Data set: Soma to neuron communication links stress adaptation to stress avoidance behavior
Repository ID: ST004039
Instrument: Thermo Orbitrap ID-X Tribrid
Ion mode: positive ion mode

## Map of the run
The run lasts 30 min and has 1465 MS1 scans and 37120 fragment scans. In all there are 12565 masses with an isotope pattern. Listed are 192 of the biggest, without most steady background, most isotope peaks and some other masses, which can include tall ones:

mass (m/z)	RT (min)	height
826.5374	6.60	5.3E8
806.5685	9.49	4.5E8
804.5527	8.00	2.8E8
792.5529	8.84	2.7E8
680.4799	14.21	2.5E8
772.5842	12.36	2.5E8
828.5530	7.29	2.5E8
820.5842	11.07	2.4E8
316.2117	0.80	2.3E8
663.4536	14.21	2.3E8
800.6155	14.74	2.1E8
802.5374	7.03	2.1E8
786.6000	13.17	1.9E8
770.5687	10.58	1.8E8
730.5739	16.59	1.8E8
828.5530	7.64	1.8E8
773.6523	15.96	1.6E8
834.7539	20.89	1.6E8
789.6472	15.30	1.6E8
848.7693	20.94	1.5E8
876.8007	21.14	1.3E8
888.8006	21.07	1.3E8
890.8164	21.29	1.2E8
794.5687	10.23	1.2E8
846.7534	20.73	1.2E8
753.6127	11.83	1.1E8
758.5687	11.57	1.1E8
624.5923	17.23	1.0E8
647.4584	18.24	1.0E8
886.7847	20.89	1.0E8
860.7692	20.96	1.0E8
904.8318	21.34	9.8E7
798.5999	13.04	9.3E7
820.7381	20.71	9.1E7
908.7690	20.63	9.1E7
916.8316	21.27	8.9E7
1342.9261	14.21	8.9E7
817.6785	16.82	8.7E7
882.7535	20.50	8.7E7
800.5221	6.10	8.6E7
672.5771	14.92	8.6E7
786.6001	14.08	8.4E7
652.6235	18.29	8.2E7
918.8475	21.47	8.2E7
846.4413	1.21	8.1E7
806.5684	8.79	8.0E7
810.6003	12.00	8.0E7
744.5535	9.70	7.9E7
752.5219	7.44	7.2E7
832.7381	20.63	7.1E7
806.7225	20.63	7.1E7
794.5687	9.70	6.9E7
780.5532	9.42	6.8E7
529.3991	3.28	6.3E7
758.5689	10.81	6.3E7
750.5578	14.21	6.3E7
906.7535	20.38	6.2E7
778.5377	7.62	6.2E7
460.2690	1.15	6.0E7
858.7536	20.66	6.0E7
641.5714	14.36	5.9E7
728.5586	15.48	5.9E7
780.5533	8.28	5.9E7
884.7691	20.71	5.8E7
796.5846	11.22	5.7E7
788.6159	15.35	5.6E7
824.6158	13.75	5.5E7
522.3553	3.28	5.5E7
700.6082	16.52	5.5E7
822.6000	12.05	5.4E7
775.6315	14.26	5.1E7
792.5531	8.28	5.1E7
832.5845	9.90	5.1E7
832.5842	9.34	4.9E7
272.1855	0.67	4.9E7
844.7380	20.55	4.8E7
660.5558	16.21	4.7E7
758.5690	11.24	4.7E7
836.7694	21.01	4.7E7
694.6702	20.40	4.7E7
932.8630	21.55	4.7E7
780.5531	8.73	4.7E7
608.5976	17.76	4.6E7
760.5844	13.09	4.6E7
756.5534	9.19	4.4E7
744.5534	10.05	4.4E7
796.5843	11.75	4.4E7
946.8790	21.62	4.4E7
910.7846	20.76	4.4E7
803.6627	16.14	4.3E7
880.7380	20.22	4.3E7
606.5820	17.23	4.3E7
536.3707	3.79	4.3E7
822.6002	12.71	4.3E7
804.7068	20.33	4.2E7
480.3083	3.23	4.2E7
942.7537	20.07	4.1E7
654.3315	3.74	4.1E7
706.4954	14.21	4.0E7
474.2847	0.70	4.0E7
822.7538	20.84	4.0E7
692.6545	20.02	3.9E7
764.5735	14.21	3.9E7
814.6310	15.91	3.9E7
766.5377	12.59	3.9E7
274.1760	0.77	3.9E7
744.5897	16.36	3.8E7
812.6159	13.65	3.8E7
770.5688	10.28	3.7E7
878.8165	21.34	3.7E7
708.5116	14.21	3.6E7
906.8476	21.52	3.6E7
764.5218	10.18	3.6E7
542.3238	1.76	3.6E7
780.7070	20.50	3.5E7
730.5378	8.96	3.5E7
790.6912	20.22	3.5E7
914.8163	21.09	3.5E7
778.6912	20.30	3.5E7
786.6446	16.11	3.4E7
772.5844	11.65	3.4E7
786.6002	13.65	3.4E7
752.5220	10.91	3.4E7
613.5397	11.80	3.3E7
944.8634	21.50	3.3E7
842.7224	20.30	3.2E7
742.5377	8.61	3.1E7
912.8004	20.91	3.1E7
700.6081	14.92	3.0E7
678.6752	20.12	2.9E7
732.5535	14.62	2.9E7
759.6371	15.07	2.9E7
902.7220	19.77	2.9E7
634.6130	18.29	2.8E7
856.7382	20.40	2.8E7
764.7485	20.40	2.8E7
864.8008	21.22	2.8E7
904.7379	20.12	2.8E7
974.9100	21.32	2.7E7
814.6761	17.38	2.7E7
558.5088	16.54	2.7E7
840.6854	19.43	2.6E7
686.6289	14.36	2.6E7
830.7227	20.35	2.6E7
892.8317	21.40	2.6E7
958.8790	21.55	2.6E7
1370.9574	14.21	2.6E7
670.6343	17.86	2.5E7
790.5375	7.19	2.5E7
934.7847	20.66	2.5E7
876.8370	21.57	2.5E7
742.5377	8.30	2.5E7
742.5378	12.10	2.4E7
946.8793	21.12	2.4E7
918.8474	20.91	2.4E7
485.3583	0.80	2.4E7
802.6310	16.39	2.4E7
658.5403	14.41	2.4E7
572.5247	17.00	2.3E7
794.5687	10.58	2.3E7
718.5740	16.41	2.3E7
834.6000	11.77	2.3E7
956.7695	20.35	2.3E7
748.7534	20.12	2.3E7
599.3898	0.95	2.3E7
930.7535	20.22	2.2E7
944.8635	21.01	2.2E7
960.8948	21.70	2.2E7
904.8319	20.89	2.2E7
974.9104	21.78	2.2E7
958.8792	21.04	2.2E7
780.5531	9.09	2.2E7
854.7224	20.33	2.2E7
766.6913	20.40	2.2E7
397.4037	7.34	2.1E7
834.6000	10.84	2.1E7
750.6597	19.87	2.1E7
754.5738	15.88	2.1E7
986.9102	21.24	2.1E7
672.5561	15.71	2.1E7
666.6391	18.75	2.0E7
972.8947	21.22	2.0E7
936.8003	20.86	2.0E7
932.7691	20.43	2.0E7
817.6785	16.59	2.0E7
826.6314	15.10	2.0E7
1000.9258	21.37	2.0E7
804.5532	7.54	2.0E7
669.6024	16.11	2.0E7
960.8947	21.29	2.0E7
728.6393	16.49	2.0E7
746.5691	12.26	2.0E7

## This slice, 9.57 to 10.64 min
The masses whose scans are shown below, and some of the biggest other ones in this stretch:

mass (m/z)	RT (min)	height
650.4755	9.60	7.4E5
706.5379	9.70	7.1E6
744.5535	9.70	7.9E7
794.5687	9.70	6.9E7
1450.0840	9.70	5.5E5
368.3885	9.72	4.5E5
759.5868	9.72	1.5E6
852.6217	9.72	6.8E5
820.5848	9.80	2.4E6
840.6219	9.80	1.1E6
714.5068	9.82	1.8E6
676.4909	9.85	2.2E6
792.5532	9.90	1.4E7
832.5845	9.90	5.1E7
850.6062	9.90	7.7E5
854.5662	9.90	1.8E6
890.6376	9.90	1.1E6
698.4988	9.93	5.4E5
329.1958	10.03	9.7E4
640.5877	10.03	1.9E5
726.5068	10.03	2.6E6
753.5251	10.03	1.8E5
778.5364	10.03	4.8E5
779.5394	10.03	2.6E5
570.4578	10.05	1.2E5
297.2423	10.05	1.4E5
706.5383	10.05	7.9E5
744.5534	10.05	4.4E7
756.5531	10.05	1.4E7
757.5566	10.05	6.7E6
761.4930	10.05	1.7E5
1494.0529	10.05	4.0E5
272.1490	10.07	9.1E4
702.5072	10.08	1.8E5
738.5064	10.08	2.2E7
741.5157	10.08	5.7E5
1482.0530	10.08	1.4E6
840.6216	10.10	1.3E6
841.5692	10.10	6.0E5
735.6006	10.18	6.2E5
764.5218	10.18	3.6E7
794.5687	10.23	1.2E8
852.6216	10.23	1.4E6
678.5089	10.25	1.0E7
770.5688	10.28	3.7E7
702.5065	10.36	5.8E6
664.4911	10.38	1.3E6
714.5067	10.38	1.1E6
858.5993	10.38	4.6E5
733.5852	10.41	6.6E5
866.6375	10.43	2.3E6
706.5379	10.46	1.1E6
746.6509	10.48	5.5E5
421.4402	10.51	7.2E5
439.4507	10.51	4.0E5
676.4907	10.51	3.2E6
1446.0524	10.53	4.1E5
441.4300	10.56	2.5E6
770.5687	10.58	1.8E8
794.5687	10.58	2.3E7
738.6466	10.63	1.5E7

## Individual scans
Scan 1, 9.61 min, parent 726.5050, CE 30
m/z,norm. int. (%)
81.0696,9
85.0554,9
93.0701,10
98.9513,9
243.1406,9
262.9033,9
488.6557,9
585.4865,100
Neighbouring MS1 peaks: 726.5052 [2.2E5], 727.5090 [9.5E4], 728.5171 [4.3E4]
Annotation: Fragments are those of a phosphatidylethanolamine. Mass fits PE 35:4, C40H72NO8P, as [M+H]+. Sum composition; the individual chains are not resolved.
Peak assignments: 81.0696 = C6H9+; 93.0701 = C7H9+; 585.4865 = C38H65O4+

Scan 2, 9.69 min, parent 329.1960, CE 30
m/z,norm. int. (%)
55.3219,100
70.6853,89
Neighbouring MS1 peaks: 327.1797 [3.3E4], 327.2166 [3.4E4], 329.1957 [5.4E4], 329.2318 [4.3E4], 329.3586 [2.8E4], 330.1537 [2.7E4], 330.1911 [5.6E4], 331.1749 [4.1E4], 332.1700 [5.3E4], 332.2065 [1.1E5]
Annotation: Ion formula probably C17H29O6+. This ion alone may not settle the call. Some main peaks are unassigned, so the spectrum may be mixed. The spectrum may be mixed.

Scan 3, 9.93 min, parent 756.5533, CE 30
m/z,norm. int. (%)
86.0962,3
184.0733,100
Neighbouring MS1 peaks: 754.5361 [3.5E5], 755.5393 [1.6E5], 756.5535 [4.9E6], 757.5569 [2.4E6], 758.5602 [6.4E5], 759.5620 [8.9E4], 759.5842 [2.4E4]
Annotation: C42H79NO8P+; most likely C42H78NO8P as [M+H]+. No structure assigned.
Peak assignments: 184.0733 = C5H15NO4P+

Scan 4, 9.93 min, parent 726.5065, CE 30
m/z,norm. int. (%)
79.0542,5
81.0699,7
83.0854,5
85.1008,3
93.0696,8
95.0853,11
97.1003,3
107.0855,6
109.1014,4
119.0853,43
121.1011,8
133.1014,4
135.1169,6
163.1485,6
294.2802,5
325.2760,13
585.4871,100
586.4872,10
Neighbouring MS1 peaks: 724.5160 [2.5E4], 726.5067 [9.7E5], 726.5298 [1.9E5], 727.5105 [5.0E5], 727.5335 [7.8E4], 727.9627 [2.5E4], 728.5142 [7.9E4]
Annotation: [M+H]+ of PE 35:4, C40H72NO8P (rule-based lipid annotation).
Peak assignments: 79.0542 = C6H7+; 81.0699 = C6H9+; 83.0854 = C6H11+; 93.0696 = C7H9+; 95.0853 = C7H11+; 107.0855 = C8H11+; 109.1014 = C8H13+; 119.0853 = C9H11+; 121.1011 = C9H13+; 133.1014 = C10H13+; 135.1169 = C10H15+; 163.1485 = C12H19+; 325.2760 = C23H35N+•; 585.4871 = C38H65O4+

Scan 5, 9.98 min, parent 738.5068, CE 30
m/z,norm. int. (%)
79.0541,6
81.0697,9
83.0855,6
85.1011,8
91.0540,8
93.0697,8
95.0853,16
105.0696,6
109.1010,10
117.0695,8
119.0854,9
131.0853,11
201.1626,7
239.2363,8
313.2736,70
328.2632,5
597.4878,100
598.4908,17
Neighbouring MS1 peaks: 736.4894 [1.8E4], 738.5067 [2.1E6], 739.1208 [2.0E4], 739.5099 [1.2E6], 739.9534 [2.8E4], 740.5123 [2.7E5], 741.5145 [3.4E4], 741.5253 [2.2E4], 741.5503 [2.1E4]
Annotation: Lipid: PE 36:5 (C41H72NO8P, [M+H]+). Sum composition; the individual chains are not resolved.
Peak assignments: 79.0541 = C6H7+; 81.0697 = C6H9+; 83.0855 = C6H11+; 85.1011 = C6H13+; 91.0540 = C7H7+; 93.0697 = C7H9+; 95.0853 = C7H11+; 105.0696 = C8H9+; 109.1010 = C8H13+; 117.0695 = C9H9+; 119.0854 = C9H11+; 131.0853 = C10H11+; 201.1626 = C15H21+; 239.2363 = C16H31O+; 313.2736 = C19H37O3+; 328.2632 = C22H34NO+; 597.4878 = C39H65O4+

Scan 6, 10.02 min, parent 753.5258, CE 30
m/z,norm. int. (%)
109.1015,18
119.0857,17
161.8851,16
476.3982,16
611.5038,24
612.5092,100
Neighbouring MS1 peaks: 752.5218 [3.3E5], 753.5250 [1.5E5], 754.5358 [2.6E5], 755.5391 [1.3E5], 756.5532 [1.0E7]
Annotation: Ion formula probably C42H75NO8P+.

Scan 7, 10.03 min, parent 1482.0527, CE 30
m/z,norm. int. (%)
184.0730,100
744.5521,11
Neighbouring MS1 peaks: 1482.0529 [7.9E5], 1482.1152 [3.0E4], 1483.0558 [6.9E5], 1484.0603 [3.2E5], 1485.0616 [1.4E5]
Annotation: Ion formula probably C80H152N2NaO16P2+.

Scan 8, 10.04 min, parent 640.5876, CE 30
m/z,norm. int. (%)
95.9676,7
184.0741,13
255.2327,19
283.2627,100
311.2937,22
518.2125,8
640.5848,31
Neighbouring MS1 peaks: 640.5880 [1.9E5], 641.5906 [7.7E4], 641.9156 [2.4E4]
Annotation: Ion formula probably C39H78NO5+.
Peak assignments: 283.2627 = C18H35O2+; 311.2937 = C20H39O2+; 640.5848 = precursor

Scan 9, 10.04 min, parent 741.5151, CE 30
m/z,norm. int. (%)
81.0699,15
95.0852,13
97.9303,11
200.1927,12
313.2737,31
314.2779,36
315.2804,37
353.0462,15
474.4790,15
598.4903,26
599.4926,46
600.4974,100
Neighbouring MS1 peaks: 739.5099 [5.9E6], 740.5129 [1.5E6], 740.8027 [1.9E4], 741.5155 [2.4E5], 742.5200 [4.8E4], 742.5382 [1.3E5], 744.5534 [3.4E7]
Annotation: Small ions: 95.0852 C7H11+, 81.0699 C6H9+.

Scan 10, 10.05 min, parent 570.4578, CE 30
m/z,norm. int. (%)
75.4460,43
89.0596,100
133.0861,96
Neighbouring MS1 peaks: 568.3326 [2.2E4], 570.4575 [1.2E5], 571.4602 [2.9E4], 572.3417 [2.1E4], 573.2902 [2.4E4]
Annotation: C29H64NO9+; most likely C29H60O9 as [M+NH4]+. No structure assigned. A better scan would help confirm this.
Peak assignments: 89.0596 = C4H9O2+; 133.0861 = C6H13O3+
Ranked candidates for C29H60O9 [M+NH4]+: CCCCCCCCCCCCCOCCOCCOCCOCCOCCOCCOCCOCCO, p=0.29; CC(C)CCCCCCCCCCOCCOCCOCCOCCOCCOCCOCCOCCO, p=0.04; CCCCCCCCCCCCOCC(C)OCCOCCOCCOCCOCCOCCOCCO, p=0.03; none of these, p=0.64

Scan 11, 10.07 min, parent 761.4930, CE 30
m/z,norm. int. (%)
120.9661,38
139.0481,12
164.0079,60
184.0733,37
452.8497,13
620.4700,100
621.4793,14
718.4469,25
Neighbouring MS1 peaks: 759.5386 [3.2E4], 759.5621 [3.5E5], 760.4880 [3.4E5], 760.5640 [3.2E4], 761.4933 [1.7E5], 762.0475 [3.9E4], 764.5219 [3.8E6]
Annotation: Ion formula probably C41H72NNaO8P+. What was isolated is the M+1 isotope of that ion.

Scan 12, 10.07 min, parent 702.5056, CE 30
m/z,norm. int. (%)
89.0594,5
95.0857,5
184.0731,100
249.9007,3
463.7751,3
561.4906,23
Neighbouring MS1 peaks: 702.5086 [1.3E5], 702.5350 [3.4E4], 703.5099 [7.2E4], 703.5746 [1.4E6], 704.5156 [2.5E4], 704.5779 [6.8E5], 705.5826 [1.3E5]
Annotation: Ion formula probably C38H73NO8P+.
Peak assignments: 95.0857 = C7H11+; 184.0731 = C5H15NO4P+

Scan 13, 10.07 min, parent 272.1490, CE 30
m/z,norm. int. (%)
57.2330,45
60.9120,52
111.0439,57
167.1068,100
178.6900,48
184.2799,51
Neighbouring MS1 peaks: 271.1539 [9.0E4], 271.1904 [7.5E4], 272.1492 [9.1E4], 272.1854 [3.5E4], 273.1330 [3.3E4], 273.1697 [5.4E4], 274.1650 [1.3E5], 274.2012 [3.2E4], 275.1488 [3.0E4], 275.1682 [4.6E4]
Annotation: Ion formula probably C13H22NO5+. A better scan would help confirm this. Some main peaks are unassigned, so the spectrum may be mixed.

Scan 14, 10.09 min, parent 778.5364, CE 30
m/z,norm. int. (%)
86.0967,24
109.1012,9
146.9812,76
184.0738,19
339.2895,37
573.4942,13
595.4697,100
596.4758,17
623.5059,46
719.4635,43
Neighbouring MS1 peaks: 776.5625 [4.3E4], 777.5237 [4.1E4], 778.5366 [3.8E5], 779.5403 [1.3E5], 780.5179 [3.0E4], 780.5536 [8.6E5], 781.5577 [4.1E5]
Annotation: Ion formula probably C42H78NNaO8P+.
Peak assignments: 86.0967 = C5H12N+; 109.1012 = C8H13+; 146.9812 = C2H5NaO4P+; 339.2895 = C21H39O3+

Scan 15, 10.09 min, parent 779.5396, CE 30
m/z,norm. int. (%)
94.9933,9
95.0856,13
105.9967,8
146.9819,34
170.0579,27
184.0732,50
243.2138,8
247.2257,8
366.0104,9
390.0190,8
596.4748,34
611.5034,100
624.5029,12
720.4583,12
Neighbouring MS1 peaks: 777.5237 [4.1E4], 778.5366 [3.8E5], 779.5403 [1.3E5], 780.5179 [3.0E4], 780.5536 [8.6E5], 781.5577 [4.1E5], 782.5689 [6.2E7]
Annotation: Tentatively the lipid PC 36:6 (C44H76NO8P, [M+H]+). What was isolated is the M+1 isotope of that ion.

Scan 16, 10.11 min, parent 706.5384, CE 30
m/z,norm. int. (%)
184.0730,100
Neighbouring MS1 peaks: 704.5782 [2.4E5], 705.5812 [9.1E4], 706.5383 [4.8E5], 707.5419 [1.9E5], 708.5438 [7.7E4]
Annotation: C38H77NO8P+; most likely C38H76NO8P as [M+H]+. No structure assigned.
Peak assignments: 184.0730 = C5H15NO4P+

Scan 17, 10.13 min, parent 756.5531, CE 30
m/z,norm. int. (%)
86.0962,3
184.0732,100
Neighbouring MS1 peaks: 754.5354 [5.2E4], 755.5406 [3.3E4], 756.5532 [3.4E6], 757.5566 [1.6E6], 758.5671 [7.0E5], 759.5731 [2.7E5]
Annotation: C42H79NO8P+; most likely C42H78NO8P as [M+H]+. No structure assigned.
Peak assignments: 184.0732 = C5H15NO4P+

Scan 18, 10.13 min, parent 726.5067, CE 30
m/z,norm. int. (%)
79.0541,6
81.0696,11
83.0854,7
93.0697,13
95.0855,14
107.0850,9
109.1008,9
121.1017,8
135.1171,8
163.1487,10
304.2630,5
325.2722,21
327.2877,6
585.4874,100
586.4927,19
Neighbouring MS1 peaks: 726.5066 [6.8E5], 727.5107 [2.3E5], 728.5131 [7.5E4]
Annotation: [M+H]+ of PE 35:4, C40H72NO8P (rule-based lipid annotation).
Peak assignments: 79.0541 = C6H7+; 81.0696 = C6H9+; 83.0854 = C6H11+; 93.0697 = C7H9+; 95.0855 = C7H11+; 107.0850 = C8H11+; 109.1008 = C8H13+; 121.1017 = C9H13+; 135.1171 = C10H15+; 163.1487 = C12H19+; 304.2630 = C20H34NO+; 325.2722 = C20H37O3+; 327.2877 = C20H39O3+; 585.4874 = C38H65O4+

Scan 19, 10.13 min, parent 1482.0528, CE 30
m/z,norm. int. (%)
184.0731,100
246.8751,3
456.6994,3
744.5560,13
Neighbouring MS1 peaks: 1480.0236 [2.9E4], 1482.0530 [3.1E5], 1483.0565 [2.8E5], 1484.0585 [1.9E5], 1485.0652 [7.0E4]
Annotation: Ion formula probably C80H152N2NaO16P2+.

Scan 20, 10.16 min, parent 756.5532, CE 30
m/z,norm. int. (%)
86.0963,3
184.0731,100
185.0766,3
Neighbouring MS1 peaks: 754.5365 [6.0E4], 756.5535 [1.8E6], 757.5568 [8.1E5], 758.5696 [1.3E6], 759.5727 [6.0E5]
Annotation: C42H79NO8P+; most likely C42H78NO8P as [M+H]+. No structure assigned.
Peak assignments: 184.0731 = C5H15NO4P+

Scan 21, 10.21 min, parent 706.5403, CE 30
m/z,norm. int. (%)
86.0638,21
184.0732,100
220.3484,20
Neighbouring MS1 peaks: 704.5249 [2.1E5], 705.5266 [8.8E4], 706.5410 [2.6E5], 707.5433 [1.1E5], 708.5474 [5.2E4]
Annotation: C38H77NO8P+; most likely C38H76NO8P as [M+H]+. No structure assigned. A better scan would help confirm this.
Peak assignments: 184.0732 = C5H15NO4P+

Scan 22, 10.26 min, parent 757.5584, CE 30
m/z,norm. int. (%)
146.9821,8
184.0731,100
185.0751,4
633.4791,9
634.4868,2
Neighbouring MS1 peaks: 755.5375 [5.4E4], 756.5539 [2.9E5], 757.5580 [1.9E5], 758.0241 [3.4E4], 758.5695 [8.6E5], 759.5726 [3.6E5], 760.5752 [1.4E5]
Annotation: Probably PC 34:3, C42H78NO8P, as [M+H]+. What was isolated is the M+1 isotope of that ion.

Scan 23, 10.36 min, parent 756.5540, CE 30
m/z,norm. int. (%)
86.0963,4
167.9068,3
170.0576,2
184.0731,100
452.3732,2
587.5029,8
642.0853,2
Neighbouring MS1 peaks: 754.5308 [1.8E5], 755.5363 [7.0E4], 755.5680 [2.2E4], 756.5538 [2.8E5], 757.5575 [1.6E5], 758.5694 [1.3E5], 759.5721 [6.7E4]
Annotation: [M+H]+ of PC 34:3, C42H78NO8P (rule-based lipid annotation).
Peak assignments: 86.0963 = C5H12N+; 184.0731 = C5H15NO4P+; 587.5029 = C38H67O4+

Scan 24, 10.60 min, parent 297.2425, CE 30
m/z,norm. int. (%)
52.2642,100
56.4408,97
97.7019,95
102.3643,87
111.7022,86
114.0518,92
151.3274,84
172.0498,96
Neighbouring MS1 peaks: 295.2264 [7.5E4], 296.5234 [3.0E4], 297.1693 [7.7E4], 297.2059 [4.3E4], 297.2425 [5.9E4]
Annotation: Ion formula probably C18H33O3+. A better scan would help confirm this. Some main peaks are unassigned, so the spectrum may be mixed. The spectrum may be mixed.

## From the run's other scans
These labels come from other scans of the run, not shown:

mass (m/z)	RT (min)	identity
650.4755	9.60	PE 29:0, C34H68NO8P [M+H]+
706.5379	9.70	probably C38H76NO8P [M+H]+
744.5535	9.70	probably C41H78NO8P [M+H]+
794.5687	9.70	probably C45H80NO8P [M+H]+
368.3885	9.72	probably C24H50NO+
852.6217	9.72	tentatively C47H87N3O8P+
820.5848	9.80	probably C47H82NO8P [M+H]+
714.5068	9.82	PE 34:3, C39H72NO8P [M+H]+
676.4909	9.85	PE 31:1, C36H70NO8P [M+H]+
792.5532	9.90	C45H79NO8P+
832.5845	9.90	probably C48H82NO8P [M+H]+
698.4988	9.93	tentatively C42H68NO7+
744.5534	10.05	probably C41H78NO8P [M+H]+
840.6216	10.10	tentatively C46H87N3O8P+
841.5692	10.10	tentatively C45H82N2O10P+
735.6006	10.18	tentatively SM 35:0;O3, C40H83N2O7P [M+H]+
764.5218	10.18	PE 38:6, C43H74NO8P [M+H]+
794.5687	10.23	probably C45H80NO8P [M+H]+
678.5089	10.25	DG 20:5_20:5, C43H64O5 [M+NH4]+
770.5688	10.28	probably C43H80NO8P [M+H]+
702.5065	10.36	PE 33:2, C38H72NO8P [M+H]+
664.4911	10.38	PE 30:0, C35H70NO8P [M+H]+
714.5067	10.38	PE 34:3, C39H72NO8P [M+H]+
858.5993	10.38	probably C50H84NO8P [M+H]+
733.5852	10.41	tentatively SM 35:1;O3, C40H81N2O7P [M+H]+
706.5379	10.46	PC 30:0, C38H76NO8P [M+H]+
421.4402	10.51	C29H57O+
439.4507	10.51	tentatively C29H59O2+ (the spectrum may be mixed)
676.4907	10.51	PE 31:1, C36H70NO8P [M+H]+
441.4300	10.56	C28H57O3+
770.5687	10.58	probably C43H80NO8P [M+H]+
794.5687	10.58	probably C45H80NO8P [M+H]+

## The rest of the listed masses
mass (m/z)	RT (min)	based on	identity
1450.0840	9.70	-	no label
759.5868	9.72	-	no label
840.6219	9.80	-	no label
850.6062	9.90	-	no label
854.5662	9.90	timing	probably [M+Na]+ of the molecule that gives 832.5845 (C48H82NO8P)
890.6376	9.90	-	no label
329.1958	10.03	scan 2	tentatively C17H29O6+ (the spectrum may be mixed)
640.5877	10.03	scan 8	tentatively C39H78NO5+
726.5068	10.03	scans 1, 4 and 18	PE 35:4, C40H72NO8P [M+H]+
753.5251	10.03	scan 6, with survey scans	probably an isotope peak of 752.5218
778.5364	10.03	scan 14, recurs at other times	tentatively C42H78NNaO8P+ (perhaps background, or a peak's tail)
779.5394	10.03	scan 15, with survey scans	probably an isotope peak of 778.5364
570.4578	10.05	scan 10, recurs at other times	probably C29H60O9 [M+NH4]+ (perhaps background, or a peak's tail)
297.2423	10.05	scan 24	tentatively C18H33O3+ (the spectrum may be mixed)
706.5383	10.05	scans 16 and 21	probably C38H76NO8P [M+H]+
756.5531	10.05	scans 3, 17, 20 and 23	PC 34:3, C42H78NO8P [M+H]+
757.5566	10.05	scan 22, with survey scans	probably an isotope peak of 756.5531
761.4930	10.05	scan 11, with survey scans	probably an isotope peak of 760.4880
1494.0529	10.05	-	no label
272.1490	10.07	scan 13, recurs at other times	tentatively C13H22NO5+ (the spectrum may be mixed) (perhaps background, or a peak's tail)
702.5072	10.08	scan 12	tentatively C38H73NO8P+
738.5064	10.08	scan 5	PE 36:5, C41H72NO8P [M+H]+
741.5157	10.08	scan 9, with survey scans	probably an isotope peak of 738.5064
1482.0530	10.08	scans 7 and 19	tentatively C80H152N2NaO16P2+
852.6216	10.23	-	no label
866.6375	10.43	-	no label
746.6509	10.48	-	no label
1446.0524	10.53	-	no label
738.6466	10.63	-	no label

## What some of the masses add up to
- At 9.90 min, 2 masses probably come from one molecule, C48H82NO8P: 832.5845 [M+H]+ and 854.5662 [M+Na]+.